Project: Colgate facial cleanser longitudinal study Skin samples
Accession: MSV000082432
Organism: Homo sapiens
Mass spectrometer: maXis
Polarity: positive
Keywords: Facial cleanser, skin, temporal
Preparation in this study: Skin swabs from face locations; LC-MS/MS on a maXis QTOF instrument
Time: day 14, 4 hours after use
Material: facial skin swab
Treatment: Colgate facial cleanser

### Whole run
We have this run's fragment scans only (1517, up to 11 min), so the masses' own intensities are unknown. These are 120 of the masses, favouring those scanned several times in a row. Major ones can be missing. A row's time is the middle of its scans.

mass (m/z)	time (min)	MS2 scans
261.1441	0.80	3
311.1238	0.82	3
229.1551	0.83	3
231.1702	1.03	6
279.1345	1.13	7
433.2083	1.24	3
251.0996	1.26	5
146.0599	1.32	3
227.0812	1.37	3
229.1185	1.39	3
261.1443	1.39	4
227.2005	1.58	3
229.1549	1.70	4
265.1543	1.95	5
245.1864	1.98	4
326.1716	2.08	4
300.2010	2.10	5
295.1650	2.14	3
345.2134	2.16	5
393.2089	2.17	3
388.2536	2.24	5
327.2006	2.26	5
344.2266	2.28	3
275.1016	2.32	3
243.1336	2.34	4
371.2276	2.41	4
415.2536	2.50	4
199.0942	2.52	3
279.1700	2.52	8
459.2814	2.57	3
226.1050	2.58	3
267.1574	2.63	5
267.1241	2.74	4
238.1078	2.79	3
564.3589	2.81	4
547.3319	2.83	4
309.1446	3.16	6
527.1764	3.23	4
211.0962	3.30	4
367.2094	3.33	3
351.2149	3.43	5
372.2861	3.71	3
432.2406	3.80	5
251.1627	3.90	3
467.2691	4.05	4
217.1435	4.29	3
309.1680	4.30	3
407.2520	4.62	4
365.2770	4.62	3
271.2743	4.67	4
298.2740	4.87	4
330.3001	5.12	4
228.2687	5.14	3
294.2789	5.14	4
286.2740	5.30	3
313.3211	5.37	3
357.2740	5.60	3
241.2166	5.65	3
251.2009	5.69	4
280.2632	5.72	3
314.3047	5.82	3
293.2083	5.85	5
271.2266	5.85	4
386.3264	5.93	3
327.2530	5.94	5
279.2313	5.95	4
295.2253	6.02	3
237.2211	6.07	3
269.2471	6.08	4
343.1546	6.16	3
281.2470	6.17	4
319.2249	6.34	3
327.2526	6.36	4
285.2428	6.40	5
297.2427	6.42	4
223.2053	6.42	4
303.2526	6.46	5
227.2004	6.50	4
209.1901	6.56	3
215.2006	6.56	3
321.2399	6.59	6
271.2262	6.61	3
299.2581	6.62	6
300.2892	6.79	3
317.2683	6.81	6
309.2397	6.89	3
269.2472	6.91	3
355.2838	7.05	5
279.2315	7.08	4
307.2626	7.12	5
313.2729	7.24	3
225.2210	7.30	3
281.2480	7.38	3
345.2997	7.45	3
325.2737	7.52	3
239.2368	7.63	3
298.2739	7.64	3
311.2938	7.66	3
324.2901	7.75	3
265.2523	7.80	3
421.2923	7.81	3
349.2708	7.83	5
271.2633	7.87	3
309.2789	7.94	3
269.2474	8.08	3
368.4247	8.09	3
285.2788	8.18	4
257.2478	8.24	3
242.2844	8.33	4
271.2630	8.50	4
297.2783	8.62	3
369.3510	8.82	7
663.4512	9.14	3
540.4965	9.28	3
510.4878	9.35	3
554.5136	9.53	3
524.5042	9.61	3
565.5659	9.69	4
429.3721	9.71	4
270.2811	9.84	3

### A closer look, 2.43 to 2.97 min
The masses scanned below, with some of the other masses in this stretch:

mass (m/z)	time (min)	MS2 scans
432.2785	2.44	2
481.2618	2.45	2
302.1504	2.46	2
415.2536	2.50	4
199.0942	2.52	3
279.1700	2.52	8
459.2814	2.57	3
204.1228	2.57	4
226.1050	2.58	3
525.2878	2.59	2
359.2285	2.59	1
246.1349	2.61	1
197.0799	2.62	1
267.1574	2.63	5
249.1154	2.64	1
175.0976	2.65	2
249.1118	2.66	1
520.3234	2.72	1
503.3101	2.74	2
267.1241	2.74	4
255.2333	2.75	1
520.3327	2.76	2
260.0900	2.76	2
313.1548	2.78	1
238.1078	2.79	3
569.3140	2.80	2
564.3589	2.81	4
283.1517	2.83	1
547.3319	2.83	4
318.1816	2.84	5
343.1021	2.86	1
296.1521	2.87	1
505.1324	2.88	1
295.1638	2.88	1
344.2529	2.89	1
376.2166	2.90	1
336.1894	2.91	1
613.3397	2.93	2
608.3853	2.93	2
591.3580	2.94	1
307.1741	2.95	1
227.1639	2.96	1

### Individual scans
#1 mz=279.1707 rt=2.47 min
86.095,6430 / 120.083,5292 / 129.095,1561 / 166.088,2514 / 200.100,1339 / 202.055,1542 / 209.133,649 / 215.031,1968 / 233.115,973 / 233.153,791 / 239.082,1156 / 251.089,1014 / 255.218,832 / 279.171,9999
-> C15H23N2O3+; most likely C15H22N2O3 as [M+H]+. No structure assigned.

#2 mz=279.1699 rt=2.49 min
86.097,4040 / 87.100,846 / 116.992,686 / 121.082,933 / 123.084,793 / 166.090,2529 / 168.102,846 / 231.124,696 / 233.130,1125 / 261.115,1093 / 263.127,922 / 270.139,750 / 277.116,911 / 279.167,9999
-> Mass differences fit C2H6O to 233.130. Small ions: 86.097 C5H12N+. Often a marker: 86.097 (leucine or isoleucine immonium); isomers are possible. Formula: undetermined. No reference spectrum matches.

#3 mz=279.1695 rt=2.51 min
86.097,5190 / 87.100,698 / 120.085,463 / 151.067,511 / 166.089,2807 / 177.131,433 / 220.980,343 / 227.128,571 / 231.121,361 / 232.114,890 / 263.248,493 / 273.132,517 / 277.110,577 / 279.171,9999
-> C15H23N2O3+; most likely C15H22N2O3 as [M+H]+. No structure assigned.

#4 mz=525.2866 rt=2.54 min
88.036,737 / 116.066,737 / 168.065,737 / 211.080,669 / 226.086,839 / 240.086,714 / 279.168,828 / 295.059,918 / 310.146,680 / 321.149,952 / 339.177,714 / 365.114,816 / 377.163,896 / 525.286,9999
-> The ion is C22H46NaO12+. Another ion of the same compound would help confirm this.

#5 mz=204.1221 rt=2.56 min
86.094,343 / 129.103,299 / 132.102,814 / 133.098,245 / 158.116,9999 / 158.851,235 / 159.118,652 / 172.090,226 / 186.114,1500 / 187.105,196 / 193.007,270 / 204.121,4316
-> The ion is C9H18NO4+. (p = 0.97). Likely class: Carboxylic acids and derivatives. A better scan would help confirm this.
Annotated peaks: 132.102 = C6H14NO2+ (loss of C3H4O2); 158.116 = C8H16NO2+ (loss of CH2O2); 204.121 = precursor

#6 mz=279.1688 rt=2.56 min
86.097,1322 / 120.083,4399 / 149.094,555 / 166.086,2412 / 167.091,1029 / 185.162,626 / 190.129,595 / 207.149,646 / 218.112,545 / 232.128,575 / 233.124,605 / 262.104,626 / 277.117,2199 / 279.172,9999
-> C15H23N2O3+; most likely C15H22N2O3 as [M+H]+. No structure assigned.

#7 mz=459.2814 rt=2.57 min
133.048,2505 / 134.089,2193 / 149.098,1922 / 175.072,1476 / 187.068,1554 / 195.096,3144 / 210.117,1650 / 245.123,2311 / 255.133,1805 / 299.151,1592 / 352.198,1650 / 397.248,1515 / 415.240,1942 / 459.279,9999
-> The ion is C20H43O11+. A better scan would help confirm this. Much of the strong signal is not assigned to this ion.

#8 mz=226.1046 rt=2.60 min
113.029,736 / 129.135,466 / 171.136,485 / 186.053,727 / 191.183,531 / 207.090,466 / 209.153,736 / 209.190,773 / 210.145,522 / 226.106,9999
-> The ion is C9H17NNaO4+. Another ion of the same compound would help confirm this.

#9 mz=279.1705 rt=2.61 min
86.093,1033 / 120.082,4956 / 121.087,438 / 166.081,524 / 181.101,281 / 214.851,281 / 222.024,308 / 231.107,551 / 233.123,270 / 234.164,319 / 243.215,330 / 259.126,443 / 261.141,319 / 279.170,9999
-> C15H23N2O3+; most likely C15H22N2O3 as [M+H]+. No structure assigned. (p = 0.91). Likely class: Carboxylic acids and derivatives. A better scan would help confirm this.
Annotated peaks: 120.082 = C8H10N+ (loss of C7H13NO3); 181.101 = C14H13+; 279.170 = precursor
Chance of each structure for C15H22N2O3 [M+H]+: H-Leu-Phe-OH, CC(C)CC(N)C(=O)NC(Cc1ccccc1)C(=O)O (0.04); 2-(2-aminohexanoylamino)-3-phenylpropanoic acid, CCCCC(N)C(=O)NC(Cc1ccccc1)C(=O)O (0.03); 2-(6-aminohexanoylamino)-3-phenylpropanoic acid, NCCCCCC(=O)NC(Cc1ccccc1)C(=O)O (in silico) (0.03); not listed (0.90)

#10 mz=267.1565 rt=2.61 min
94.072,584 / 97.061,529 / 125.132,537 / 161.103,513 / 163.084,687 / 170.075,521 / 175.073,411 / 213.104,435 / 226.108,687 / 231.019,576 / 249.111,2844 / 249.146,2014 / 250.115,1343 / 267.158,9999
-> Tentative composition C15H23O4+. A better scan would help confirm this.

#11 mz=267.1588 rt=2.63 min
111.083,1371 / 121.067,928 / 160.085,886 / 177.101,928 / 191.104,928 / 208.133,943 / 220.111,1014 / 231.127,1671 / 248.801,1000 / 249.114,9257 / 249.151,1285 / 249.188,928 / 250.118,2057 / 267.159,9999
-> Tentative composition C15H23O4+. A better scan would help confirm this.

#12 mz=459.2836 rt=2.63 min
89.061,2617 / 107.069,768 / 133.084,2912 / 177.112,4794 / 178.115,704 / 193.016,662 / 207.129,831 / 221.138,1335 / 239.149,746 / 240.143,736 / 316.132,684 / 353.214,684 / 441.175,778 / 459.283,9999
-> Small ions: 107.069 C4H11O3+, 89.061 C4H9O2+. Often a marker: 89.061 (polyethylene glycol unit); isomers are possible. Formula: undetermined. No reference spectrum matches.

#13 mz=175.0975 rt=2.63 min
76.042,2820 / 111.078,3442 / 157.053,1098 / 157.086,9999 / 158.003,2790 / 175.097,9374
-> The ion is C8H15O4+. A better scan would help confirm this.

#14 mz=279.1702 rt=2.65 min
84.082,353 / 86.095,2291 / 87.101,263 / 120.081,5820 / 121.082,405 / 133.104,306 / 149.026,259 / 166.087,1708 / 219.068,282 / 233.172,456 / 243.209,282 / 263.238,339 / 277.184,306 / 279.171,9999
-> C15H23N2O3+; most likely C15H22N2O3 as [M+H]+. No structure assigned. (p = 0.91). Likely class: Carboxylic acids and derivatives. A better scan would help confirm this.
Annotated peaks: 84.082 = C5H10N+ (loss of C10H13NO3); 86.095 = C5H12N+ (loss of C10H11NO3); 120.081 = C8H10N+ (loss of C7H13NO3); 166.087 = C9H12NO2+ (loss of C6H11NO); 279.171 = precursor
Chance of each structure for C15H22N2O3 [M+H]+: Phenylalanylisoleucine, CCC(C)C(NC(=O)C(N)Cc1ccccc1)C(=O)O (0.13); H-Phe-Leu-OH, CC(C)CC(NC(=O)C(N)Cc1ccccc1)C(=O)O (0.09); not listed (0.78)

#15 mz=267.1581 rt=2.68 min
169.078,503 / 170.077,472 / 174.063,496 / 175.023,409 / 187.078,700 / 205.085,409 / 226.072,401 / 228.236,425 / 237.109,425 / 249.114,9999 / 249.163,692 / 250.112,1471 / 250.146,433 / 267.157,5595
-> Tentative composition C15H23O4+. A better scan would help confirm this. Much of the strong signal is not assigned to this ion.

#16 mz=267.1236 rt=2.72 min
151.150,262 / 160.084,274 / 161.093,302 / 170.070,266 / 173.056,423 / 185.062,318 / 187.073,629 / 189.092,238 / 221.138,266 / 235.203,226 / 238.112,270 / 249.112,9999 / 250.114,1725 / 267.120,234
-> C14H19O5+; most likely C14H18O5 as [M+H]+. No structure assigned. A better scan would help confirm this. (p = 0.71).
Annotated peaks: 249.112 = C14H17O4+ (loss of H2O); 267.120 = precursor

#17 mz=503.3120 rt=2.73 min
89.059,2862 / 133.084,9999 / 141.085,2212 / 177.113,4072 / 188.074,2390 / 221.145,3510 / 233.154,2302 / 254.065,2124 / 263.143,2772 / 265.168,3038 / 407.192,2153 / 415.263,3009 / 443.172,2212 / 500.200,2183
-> Small ions: 89.059 C4H9O2+. Often a marker: 89.059 (polyethylene glycol unit); isomers are possible. Formula: undetermined. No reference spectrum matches.

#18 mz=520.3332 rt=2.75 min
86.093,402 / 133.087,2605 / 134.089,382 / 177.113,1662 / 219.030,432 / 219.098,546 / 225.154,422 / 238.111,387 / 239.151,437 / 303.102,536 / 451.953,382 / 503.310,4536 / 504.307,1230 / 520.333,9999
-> [M+NH4]+ of C22H46O12, probably undecaethylene glycol, OCCOCCOCCOCCOCCOCCOCCOCCOCCOCCOCCO. A better scan would help confirm this. (p = 0.86).
Annotated peaks: 133.087 = C6H13O3+; 177.113 = C8H17O4+; 503.310 = C22H47O12+ (loss of NH3); 520.333 = precursor
Chance of each structure for C22H46O12 [M+NH4]+: undecaethylene glycol, OCCOCCOCCOCCOCCOCCOCCOCCOCCOCCOCCO (0.86); not listed (0.14)

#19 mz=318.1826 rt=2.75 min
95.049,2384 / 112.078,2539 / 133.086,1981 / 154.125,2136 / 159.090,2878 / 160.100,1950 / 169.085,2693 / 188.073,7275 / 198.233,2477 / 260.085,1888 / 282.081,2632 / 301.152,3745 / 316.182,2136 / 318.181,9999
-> Tentative composition C17H24N3O3+. A better scan would help confirm this.

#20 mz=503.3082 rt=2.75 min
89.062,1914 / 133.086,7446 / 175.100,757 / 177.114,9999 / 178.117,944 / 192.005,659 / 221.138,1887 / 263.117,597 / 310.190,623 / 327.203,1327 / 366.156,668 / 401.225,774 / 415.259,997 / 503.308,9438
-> Comes out with scan 18, and together they fit one molecule, C22H46O12, as [M+NH4]+ there and [M+H]+ here. [M+H]+ of C22H46O12, probably undecaethylene glycol, OCCOCCOCCOCCOCCOCCOCCOCCOCCOCCOCCO. (p = 0.83). Likely class: Organooxygen compounds.
Annotated peaks: 133.086 = C6H13O3+; 177.114 = C8H17O4+; 221.138 = C10H21O5+; 327.203 = C14H31O8+ (loss of C8H16O4); 503.308 = precursor
Chance of each structure for C22H46O12 [M+H]+: undecaethylene glycol, OCCOCCOCCOCCOCCOCCOCCOCCOCCOCCOCCO (0.83); not listed (0.17)

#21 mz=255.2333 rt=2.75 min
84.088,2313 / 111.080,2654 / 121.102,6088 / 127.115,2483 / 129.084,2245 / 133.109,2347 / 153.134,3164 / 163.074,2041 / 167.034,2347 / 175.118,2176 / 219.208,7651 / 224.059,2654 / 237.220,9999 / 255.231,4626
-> C16H31O2+; most likely C16H30O2 as [M+H]+. No structure assigned.

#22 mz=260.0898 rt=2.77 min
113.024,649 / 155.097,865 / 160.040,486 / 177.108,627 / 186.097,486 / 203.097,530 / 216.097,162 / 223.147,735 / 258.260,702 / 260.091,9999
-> Tentative composition C12H15NNaO4+. A better scan would help confirm this.

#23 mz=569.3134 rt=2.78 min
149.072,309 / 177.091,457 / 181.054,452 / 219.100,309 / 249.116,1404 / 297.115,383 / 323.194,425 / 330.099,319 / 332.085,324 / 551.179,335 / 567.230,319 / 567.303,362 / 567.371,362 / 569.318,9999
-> Tentative composition C24H50NaO13+. Another ion of the same compound would help confirm this.

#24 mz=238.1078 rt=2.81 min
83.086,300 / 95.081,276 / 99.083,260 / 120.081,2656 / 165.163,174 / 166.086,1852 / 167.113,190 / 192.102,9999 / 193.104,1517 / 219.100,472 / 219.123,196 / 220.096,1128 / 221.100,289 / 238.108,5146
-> [M+H]+ of C12H15NO4; best candidate, uncertain: N-lactoyl-phenylalanine, CC(O)C(=O)NC(Cc1ccccc1)C(=O)O. (p = 0.60). Likely class: Carboxylic acids and derivatives.
Annotated peaks: 120.081 = C8H10N+ (loss of C4H6O4); 166.086 = C9H12NO2+ (loss of C3H4O2); 192.102 = C11H14NO2+ (loss of CH2O2); 220.096 = C12H14NO3+ (loss of H2O); 238.108 = precursor
Chance of each structure for C12H15NO4 [M+H]+: N-lactoyl-phenylalanine, CC(O)C(=O)NC(Cc1ccccc1)C(=O)O (0.60); 3-hydroxypropionyl phenylalanine, O=C(CCO)NC(Cc1ccccc1)C(=O)O (0.07); not listed (0.33)

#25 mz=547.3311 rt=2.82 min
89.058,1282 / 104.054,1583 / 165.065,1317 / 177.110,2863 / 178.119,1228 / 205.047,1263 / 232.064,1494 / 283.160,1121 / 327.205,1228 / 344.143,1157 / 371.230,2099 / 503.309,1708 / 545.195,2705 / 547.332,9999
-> Tentative composition C24H51O13+. A better scan would help confirm this.

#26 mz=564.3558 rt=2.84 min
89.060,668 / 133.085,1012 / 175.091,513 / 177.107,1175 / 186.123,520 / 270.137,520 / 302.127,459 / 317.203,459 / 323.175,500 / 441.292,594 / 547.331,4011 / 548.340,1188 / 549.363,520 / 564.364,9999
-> Mass differences fit NH3 to 547.331. Small ions: 89.060 C4H9O2+. Often a marker: 89.060 (polyethylene glycol unit); isomers are possible. Formula: undetermined. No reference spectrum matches.

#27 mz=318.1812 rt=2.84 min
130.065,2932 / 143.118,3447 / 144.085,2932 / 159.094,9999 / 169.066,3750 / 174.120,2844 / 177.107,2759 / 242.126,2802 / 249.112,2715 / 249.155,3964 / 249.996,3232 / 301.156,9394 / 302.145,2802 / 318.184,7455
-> Tentative composition C17H24N3O3+.

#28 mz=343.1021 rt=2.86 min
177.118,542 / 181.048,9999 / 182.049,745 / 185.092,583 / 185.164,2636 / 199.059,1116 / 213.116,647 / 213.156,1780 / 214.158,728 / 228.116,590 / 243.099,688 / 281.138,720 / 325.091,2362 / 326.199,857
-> Tentative composition C15H19O9+. (p = 0.75).
Annotated peaks: 181.048 = C9H9O4+ (loss of C6H10O5); 199.059 = C9H11O5+ (loss of C6H8O4); 325.091 = C15H17O8+ (loss of H2O)

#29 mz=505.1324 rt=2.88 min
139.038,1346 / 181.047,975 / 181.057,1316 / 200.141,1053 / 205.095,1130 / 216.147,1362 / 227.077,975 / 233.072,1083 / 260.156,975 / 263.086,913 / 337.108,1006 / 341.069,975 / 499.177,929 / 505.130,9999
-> Tentative composition C22H26NaO12+. A better scan would help confirm this.

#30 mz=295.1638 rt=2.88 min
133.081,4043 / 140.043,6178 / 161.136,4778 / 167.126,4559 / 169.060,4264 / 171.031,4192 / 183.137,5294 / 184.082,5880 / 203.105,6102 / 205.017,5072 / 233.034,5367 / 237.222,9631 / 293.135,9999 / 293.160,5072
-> Formula: undetermined. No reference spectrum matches.

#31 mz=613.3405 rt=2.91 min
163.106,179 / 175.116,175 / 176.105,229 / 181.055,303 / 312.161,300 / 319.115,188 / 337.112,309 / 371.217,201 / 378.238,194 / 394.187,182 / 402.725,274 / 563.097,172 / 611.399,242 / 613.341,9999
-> Tentative composition C26H54NaO14+. Another ion of the same compound would help confirm this.

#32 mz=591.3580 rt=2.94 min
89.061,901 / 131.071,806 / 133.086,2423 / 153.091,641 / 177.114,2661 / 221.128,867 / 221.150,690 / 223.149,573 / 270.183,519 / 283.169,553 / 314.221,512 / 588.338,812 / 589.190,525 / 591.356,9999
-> Tentative composition C26H55O14+.

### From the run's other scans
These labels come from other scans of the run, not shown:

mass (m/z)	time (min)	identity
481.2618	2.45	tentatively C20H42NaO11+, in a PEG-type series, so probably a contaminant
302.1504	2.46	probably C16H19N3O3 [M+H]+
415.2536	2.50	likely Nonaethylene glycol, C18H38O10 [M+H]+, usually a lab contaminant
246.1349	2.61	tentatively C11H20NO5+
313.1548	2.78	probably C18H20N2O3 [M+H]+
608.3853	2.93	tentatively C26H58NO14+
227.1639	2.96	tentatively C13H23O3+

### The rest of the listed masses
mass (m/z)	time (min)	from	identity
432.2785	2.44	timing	probably [M+NH4]+ of the molecule that gives 415.2536 (likely Nonaethylene glycol), usually a lab contaminant
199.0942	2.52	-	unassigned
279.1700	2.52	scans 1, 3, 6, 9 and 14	probably C15H22N2O3 [M+H]+
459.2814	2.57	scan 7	probably C20H43O11+ (the spectrum may be mixed), in a PEG-type series, so probably a contaminant
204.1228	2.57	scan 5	probably C9H18NO4+
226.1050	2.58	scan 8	probably C9H17NNaO4+
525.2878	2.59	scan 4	probably C22H46NaO12+, in a PEG-type series, so probably a contaminant
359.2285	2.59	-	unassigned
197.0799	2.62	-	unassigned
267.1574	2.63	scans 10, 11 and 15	tentatively C15H23O4+
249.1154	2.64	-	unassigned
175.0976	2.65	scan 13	probably C8H15O4+
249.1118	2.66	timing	probably [M+H-H2O]+ of the molecule that gives 267.1241 (C14H18O5)
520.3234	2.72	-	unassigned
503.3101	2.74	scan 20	likely undecaethylene glycol, C22H46O12 [M+H]+, usually a lab contaminant
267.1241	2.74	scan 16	probably C14H18O5 [M+H]+
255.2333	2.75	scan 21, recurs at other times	probably C16H30O2 [M+H]+ (perhaps background, or a peak's tail)
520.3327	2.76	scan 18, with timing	probably [M+NH4]+ of the molecule that gives 503.3101 (likely undecaethylene glycol), usually a lab contaminant
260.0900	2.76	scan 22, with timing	probably [M+Na]+ of the molecule that gives 238.1078 (tentatively N-lactoyl-phenylalanine)
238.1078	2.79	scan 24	tentatively N-lactoyl-phenylalanine, C12H15NO4 [M+H]+
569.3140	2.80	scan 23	tentatively C24H50NaO13+, in a PEG-type series, so probably a contaminant
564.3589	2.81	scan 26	unassigned
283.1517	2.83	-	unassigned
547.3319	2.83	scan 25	tentatively C24H51O13+
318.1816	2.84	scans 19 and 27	tentatively C17H24N3O3+
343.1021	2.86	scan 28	tentatively C15H19O9+
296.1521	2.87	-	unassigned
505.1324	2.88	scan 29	tentatively C22H26NaO12+
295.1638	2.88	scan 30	unassigned
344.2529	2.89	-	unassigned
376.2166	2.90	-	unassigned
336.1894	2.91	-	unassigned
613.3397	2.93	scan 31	tentatively C26H54NaO14+, in a PEG-type series, so probably a contaminant
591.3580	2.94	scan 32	tentatively C26H55O14+
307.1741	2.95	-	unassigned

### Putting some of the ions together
- At 2.50 min, 2 masses probably come from one molecule, likely Nonaethylene glycol (C18H38O10), usually a lab contaminant: 415.2536 [M+H]+ and 432.2785 [M+NH4]+.
- At 2.74 min, 2 masses probably come from one molecule, likely undecaethylene glycol (C22H46O12), usually a lab contaminant: 503.3101 [M+H]+ and 520.3327 [M+NH4]+.
- At 2.74 min, 2 masses probably come from one molecule, C14H18O5: 267.1241 [M+H]+ and 249.1118 [M+H-H2O]+.
- At 2.79 min, 2 masses probably come from one molecule, tentatively N-lactoyl-phenylalanine (C12H15NO4): 238.1078 [M+H]+ and 260.0900 [M+Na]+.